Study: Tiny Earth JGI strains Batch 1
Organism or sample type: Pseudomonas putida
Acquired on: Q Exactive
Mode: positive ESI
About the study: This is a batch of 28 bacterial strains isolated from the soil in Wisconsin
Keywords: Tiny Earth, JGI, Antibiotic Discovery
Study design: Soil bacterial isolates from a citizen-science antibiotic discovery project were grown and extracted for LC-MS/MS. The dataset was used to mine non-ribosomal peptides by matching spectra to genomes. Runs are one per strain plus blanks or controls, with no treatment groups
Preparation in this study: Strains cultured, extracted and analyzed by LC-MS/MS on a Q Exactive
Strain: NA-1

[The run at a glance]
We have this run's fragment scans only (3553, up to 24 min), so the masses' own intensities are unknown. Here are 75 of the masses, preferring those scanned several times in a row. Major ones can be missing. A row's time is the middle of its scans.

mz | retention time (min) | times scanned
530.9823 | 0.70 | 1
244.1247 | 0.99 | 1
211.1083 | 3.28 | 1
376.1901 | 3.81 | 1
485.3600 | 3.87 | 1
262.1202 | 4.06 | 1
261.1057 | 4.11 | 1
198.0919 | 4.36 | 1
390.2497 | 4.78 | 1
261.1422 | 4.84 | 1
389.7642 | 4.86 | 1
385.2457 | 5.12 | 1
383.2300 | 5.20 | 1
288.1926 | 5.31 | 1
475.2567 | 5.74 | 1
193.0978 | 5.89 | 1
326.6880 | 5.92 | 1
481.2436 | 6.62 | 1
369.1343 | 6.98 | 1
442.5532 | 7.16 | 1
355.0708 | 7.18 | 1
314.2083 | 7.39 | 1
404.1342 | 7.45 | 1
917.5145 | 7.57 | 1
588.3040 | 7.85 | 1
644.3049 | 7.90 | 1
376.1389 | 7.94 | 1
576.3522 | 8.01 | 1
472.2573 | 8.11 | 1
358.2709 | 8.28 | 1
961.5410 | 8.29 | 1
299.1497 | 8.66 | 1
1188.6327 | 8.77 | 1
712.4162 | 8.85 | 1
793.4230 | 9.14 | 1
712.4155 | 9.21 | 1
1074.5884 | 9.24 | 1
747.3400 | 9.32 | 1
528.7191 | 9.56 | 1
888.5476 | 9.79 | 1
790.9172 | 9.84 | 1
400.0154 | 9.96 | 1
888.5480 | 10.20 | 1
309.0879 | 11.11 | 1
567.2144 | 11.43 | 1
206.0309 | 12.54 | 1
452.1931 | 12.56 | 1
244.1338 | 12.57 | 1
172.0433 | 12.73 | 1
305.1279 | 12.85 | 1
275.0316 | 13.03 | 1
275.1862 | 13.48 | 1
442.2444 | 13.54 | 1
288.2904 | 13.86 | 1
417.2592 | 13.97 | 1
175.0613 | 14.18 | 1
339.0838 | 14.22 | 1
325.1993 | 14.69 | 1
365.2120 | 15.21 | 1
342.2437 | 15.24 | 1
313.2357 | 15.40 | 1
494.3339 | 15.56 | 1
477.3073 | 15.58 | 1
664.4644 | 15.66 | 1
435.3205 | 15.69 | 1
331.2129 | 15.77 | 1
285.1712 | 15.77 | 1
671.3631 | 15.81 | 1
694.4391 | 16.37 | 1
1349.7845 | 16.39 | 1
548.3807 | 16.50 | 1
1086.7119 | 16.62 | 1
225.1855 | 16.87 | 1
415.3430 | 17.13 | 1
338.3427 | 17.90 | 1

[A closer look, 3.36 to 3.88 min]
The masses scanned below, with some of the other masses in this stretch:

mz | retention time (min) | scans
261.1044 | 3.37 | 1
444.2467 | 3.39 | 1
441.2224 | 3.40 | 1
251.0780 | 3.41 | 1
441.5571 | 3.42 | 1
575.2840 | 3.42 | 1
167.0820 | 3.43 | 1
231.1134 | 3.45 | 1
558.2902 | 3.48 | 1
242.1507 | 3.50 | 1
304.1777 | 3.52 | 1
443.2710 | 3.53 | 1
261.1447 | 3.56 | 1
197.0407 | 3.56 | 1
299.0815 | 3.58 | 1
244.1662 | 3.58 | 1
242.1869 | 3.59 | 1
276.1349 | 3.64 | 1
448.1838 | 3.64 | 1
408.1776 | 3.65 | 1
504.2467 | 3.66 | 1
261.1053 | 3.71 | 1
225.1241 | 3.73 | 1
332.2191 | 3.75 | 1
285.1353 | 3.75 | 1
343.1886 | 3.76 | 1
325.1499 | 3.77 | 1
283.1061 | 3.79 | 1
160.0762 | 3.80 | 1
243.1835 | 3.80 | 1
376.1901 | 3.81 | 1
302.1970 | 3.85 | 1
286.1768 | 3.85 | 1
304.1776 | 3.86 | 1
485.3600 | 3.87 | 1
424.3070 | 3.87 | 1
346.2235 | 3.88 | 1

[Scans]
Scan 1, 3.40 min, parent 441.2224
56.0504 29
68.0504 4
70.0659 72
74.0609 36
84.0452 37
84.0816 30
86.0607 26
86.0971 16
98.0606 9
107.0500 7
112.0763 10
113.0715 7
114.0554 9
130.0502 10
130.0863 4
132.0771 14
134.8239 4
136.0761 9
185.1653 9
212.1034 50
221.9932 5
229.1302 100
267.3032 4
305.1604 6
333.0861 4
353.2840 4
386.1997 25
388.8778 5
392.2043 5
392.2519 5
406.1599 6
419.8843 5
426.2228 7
Low-mass fragments fit 136.0761 C8H10NO+, 130.0502 C5H8NO3+, 114.0554 C5H8NO2+, 113.0715 C5H9N2O+, 112.0763 C6H10NO+, 107.0500 C7H7O+, 98.0606 C5H8NO+, 86.0971 C5H12N+, 86.0607 C4H8NO+, 84.0816 C5H10N+, 84.0452 C4H6NO+, 70.0659 C4H8N+. Commonly read as 86.0971 (leucine or isoleucine immonium), 84.0816 (lysine or pipecolate immonium), 84.0452 (glutamate or glutamine fragment), though other structures fit. Formula: undetermined. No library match.

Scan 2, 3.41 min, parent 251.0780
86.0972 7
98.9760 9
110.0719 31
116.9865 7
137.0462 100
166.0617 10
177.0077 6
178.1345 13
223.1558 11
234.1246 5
C10H11N4O4+; most likely C10H10N4O4 as [M+H]+. No structure assigned.
Structure candidates, most likely first:
- 0.10 Inosine, O=c1nc[nH]c2c1ncn2C1OC(CO)C(O)C1O as [M+H-H2O]+
- 0.06 O=c1[nH]cnc2c1ncn2C1C=C(O)C(CO)O1 as [M+H]+ (in silico)
- 0.06 O=c1[nH]cnc2c1ncn2C1OC(CO)C2OC21 as [M+H]+
- 0.04 OCC1C=C(O)C(n2cnc3c(O)ncnc32)O1 as [M+H]+ (in silico)
- 0.74 not listed
Peak formulas, by exact mass:
- m/z 166.0617 C7H8N3O2+ (C3H3NO2 lost)
- m/z 137.0462 C5H5N4O+
- m/z 110.0719 C5H8N3+

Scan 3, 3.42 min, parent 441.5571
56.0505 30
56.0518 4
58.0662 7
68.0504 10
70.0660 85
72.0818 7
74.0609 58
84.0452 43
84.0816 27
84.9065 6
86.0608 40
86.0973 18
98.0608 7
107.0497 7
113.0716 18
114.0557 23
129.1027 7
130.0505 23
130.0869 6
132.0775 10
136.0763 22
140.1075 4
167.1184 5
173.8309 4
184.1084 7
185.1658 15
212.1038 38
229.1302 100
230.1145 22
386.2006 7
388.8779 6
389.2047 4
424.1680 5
Low-mass fragments fit 167.1184 C9H15N2O+, 136.0763 C8H10NO+, 130.0869 C6H12NO2+, 130.0505 C5H8NO3+, 129.1027 C6H13N2O+, 114.0557 C5H8NO2+, 113.0716 C5H9N2O+, 107.0497 C7H7O+, 98.0608 C5H8NO+, 86.0973 C5H12N+, 86.0608 C4H8NO+, 84.0816 C5H10N+, 84.0452 C4H6NO+. Commonly read as 136.0763 (tyrosine immonium), 86.0973 (leucine or isoleucine immonium), 84.0816 (lysine or pipecolate immonium), though other structures fit. Formula: undetermined. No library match.

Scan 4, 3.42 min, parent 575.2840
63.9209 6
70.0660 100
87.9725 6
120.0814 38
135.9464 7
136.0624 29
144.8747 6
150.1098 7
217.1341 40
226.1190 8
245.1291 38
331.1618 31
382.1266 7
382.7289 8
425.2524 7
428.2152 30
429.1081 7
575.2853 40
[M+H]+ of C27H38N6O8; probably NC(=O)CCC(NC(=O)C1CCCN1C(=O)C1CCCN1C(=O)C(N)Cc1ccccc1)C(=O)NC(CO)C(=O)O or a near isomer. Class: Polypeptides.
Peak formulas, by exact mass:
- m/z 575.2853 C27H39N6O8+ (precursor)
- m/z 428.2152 C18H30N5O7+
- m/z 425.2524 C19H33N6O5+
- m/z 382.1266 C16H20N3O8+
- m/z 331.1618 C13H23N4O6+
- m/z 245.1291 C14H17N2O2+
- m/z 226.1190 C10H16N3O3+
- m/z 217.1341 C13H17N2O+
- m/z 136.0624 C5H6N5+
- m/z 120.0814 C8H10N+
- m/z 70.0660 C4H8N+

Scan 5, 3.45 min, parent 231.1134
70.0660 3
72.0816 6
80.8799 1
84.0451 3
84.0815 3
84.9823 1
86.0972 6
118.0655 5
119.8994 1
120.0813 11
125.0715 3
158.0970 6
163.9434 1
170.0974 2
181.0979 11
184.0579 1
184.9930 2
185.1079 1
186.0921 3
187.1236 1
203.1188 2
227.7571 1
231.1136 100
The ion is C13H15N2O2+. Class: Carboxylic acids and derivatives.
Structure candidates for C13H16N2O3 [M+H-H2O]+, most likely first:
- 0.12 4-amino-5-(2,3-dihydroindol-1-yl)-5-oxopentanoic acid, NC(CCC(=O)O)C(=O)N1CCc2ccccc21
- 0.09 2-amino-5-(2,3-dihydroindol-1-yl)-5-oxopentanoic acid, NC(CCC(=O)N1CCc2ccccc21)C(=O)O
- 0.79 not listed
Peak formulas, by exact mass:
- m/z 231.1136 C13H15N2O2+ (precursor)
- m/z 203.1188 C12H15N2O+ (CO lost)
- m/z 187.1236 C12H15N2+ (CO2 lost)
- m/z 186.0921 C12H12NO+ (CH3NO lost)
- m/z 185.1079 C12H13N2+ (CH2O2 lost)
- m/z 181.0979 C9H13N2O2+ (C4H2 lost)
- m/z 170.0974 C12H12N+ (CH3NO2 lost)
- m/z 158.0970 C11H12N+ (C2H3NO2 lost)
- m/z 125.0715 C6H9N2O+
- m/z 120.0813 C8H10N+
- m/z 118.0655 C8H8N+
- m/z 84.0815 C5H10N+
- m/z 84.0451 C4H6NO+
- m/z 72.0816 C4H10N+
- m/z 70.0660 C4H8N+

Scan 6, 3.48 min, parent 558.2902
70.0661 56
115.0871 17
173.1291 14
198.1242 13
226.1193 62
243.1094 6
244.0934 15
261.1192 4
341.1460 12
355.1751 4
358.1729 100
C23H40N7O9+; most likely C23H39N7O9 as [M+H]+. No structure assigned. Class: Polypeptides.
Structure candidates for C23H39N7O9 [M+H]+, most likely first:
- 0.16 CC(C)CC(NC(=O)C(N)CO)C(=O)N1CCCC1C(=O)NC(CCC(N)=O)C(=O)NC(CC(N)=O)C(=O)O
- 0.09 CCC(C)C(NC(=O)C(N)CO)C(=O)N1CCCC1C(=O)NC(CCC(N)=O)C(=O)NC(CC(N)=O)C(=O)O (in silico)
- 0.75 not listed
Peak formulas, by exact mass:
- m/z 358.1729 C14H24N5O6+
- m/z 244.0934 C9H14N3O5+
- m/z 226.1193 C10H16N3O3+
- m/z 198.1242 C9H16N3O2+
- m/z 173.1291 C8H17N2O2+
- m/z 115.0871 C5H11N2O+
- m/z 70.0661 C4H8N+

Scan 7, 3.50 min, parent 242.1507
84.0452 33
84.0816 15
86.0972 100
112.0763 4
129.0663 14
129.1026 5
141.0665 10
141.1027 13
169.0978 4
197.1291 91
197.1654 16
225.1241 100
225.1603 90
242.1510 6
C11H20N3O3+; most likely C11H19N3O3 as [M+H]+. No structure assigned.
Structure candidates for C11H19N3O3 [M+H]+, most likely first:
- 0.48 CC(C)CC1NC(=O)C(CCC(N)=O)NC1=O
- 0.03 NCCCCC1NC(=O)C2CC(O)CN2C1=O (in silico)
- 0.49 not listed
Peak formulas, by exact mass:
- m/z 242.1510 C11H20N3O3+ (precursor)
- m/z 225.1241 C11H17N2O3+ (NH3 lost)
- m/z 197.1291 C10H17N2O2+ (CH3NO lost)
- m/z 169.0978 C8H13N2O2+ (C3H7NO lost)
- m/z 141.1027 C7H13N2O+
- m/z 141.0665 C6H9N2O2+
- m/z 129.1026 C6H13N2O+
- m/z 129.0663 C5H9N2O2+
- m/z 112.0763 C6H10NO+
- m/z 86.0972 C5H12N+
- m/z 84.0816 C5H10N+
- m/z 84.0452 C4H6NO+

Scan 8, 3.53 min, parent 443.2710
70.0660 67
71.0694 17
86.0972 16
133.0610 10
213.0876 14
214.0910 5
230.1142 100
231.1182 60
Ion formula probably C20H36N5O6+. The selected precursor is its M+1 isotope peak.

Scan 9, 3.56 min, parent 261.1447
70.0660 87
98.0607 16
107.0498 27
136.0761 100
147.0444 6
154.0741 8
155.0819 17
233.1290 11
Low-mass fragments fit 155.0819 C7H11N2O2+, 98.0607 C5H8NO+. Formula: undetermined. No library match.

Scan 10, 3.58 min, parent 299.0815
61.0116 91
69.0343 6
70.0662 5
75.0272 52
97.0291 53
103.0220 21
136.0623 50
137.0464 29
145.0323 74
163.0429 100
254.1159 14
Putatively 5'-Methylthioinosine (C11H14N4O4S, [M+H]+): n1(C2OC(CSC)C(O)C2O)cnc2c(=O)nc[nH]c21. Belongs to Nucleosides, nucleotides, and analogues / 5-deoxyribonucleosides.
Peak formulas, by exact mass:
- m/z 163.0429 C6H11O3S+
- m/z 145.0323 C6H9O2S+
- m/z 137.0464 C5H5N4O+
- m/z 103.0220 C4H7OS+
- m/z 97.0291 C5H5O2+
- m/z 75.0272 C3H7S+
- m/z 69.0343 C4H5O+
- m/z 61.0116 C2H5S+

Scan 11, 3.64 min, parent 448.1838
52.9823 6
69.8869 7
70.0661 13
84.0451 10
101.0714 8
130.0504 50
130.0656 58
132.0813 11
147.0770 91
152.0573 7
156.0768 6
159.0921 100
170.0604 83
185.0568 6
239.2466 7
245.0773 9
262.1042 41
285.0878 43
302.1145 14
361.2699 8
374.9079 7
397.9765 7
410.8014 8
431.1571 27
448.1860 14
Tentatively NC(=O)CCC(NC(=O)C(CC(=O)O)NC(=O)C(N)Cc1c[nH]c2ccccc12)C(=O)O or a related isomer (C20H25N5O7, [M+H]+). Class: Polypeptides.
Peak formulas, by exact mass:
- m/z 448.1860 C20H26N5O7+ (precursor)
- m/z 431.1571 C20H23N4O7+ (NH3 lost)
- m/z 302.1145 C15H16N3O4+
- m/z 285.0878 C15H13N2O4+
- m/z 262.1042 C9H16N3O6+
- m/z 245.0773 C9H13N2O6+
- m/z 185.0568 C7H9N2O4+
- m/z 170.0604 C11H8NO+
- m/z 159.0921 C10H11N2+
- m/z 156.0768 C6H10N3O2+
- m/z 152.0573 C5H6N5O+
- m/z 147.0770 C5H11N2O3+
- m/z 132.0813 C9H10N+
- m/z 130.0656 C9H8N+
- m/z 130.0504 C5H8NO3+
- m/z 101.0714 C4H9N2O+
- m/z 84.0451 C4H6NO+
- m/z 70.0661 C4H8N+

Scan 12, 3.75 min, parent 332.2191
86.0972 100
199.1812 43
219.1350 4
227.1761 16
C15H30N3O5+; most likely C15H29N3O5 as [M+H]+. No structure assigned. Class: Polypeptides.
Peak formulas, by exact mass:
- m/z 227.1761 C12H23N2O2+
- m/z 219.1350 C9H19N2O4+
- m/z 199.1812 C11H23N2O+
- m/z 86.0972 C5H12N+

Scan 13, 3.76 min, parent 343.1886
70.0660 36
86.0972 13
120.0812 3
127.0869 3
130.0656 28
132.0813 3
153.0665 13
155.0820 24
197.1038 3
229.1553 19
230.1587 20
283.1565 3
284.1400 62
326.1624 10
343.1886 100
The ion is C17H23N6O2+.
Structure candidates for C17H22N6O2 [M+H]+, most likely first:
- 0.40 NC(N)=NCCCC1NC(=O)C(Cc2c[nH]c3ccccc23)NC1=O
- 0.60 not listed
Peak formulas, by exact mass:
- m/z 343.1886 C17H23N6O2+ (precursor)
- m/z 326.1624 C17H20N5O2+ (NH3 lost)
- m/z 284.1400 C16H18N3O2+ (CH5N3 lost)
- m/z 283.1565 C16H19N4O+ (CH4N2O lost)
- m/z 197.1038 C8H13N4O2+
- m/z 155.0820 C7H11N2O2+
- m/z 153.0665 C7H9N2O2+
- m/z 132.0813 C9H10N+
- m/z 130.0656 C9H8N+
- m/z 127.0869 C6H11N2O+
- m/z 120.0812 C8H10N+
- m/z 86.0972 C5H12N+
- m/z 70.0660 C4H8N+

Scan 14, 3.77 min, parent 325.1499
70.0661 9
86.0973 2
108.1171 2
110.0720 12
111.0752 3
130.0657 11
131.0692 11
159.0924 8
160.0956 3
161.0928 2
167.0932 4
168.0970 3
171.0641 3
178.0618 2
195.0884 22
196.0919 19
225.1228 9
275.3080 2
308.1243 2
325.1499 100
Neutral losses: NH3 to 308.1243. Low-mass fragments fit 167.0932 C7H11N4O+, 161.0928 C6H13N2O3+, 159.0924 C10H11N2+, 130.0657 C9H8N+, 110.0720 C5H8N3+, 86.0973 C5H12N+. Commonly read as 159.0924 (tryptophan immonium), 130.0657 (indole methylene), 110.0720 (histidine immonium), though other structures fit. Formula: undetermined. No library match.

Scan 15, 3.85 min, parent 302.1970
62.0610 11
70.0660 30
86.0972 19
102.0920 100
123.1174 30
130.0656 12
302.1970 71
C15H28NO5+; most likely C15H27NO5 as [M+H]+. No structure assigned.
Structure candidates for C15H27NO5 [M+H]+, most likely first:
- 0.62 CC1(C)CC(OC(=O)CCC(=O)O)CC(C)(C)N1CCO
- 0.05 CC1(C)CC(O)CC(C)(C)N1CCOC(=O)CCC(=O)O
- 0.04 CCON1C(C)(C)CC(OC(=O)CCC(=O)O)CC1(C)C
- 0.03 CC(O)N1C(C)(C)CC(OC(=O)CCC(=O)O)CC1(C)C
- 0.26 not listed
Peak formulas, by exact mass:
- m/z 302.1970 C15H28NO5+ (precursor)
- m/z 130.0656 C9H8N+
- m/z 123.1174 C9H15+
- m/z 102.0920 C5H12NO+
- m/z 86.0972 C5H12N+
- m/z 70.0660 C4H8N+
- m/z 62.0610 C2H8NO+

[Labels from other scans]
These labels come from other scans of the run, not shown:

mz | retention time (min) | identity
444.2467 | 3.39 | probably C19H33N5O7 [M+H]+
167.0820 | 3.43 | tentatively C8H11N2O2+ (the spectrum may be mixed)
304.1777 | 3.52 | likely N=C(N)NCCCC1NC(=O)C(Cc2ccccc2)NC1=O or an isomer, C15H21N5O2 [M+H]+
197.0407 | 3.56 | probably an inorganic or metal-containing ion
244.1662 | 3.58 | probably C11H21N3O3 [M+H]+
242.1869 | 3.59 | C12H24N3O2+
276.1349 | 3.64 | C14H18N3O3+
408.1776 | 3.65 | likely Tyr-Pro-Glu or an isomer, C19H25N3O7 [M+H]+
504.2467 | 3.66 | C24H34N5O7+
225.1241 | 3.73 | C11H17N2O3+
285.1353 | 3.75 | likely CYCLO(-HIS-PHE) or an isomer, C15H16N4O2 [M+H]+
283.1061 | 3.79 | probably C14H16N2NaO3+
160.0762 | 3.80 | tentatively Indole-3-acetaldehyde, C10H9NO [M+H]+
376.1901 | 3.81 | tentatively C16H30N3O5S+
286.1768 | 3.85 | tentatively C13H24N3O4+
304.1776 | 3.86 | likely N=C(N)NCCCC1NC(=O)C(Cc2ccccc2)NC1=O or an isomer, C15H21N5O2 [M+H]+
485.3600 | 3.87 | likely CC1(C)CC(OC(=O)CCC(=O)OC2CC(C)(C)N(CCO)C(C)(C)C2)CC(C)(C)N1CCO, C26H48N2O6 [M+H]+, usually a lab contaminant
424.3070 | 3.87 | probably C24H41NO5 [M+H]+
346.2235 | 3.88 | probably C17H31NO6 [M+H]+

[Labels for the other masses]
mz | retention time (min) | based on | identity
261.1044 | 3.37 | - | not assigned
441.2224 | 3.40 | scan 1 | not assigned
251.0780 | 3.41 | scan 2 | probably C10H10N4O4 [M+H]+
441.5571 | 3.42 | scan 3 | not assigned
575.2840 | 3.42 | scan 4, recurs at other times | likely NC(=O)CCC(NC(=O)C1CCCN1C(=O)C1CCCN1C(=O)C(N)Cc1ccccc1)C(=O)NC(CO)C(=O)O or an isomer, C27H38N6O8 [M+H]+ (perhaps background, or a peak's tail)
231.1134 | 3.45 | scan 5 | C13H15N2O2+
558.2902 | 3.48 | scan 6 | probably C23H39N7O9 [M+H]+
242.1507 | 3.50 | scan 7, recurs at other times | probably C11H19N3O3 [M+H]+ (perhaps background, or a peak's tail)
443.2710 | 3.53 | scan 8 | perhaps an isotope peak of C20H36N5O6+
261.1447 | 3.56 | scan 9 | not assigned
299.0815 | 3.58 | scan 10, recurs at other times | putatively 5'-Methylthioinosine, C11H14N4O4S [M+H]+ (perhaps background, or a peak's tail)
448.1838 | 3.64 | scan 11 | tentatively NC(=O)CCC(NC(=O)C(CC(=O)O)NC(=O)C(N)Cc1c[nH]c2ccccc12)C(=O)O or an isomer, C20H25N5O7 [M+H]+
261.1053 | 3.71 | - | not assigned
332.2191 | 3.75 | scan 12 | probably C15H29N3O5 [M+H]+
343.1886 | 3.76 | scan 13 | C17H23N6O2+
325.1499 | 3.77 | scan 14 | not assigned
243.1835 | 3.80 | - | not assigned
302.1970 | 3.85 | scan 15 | probably C15H27NO5 [M+H]+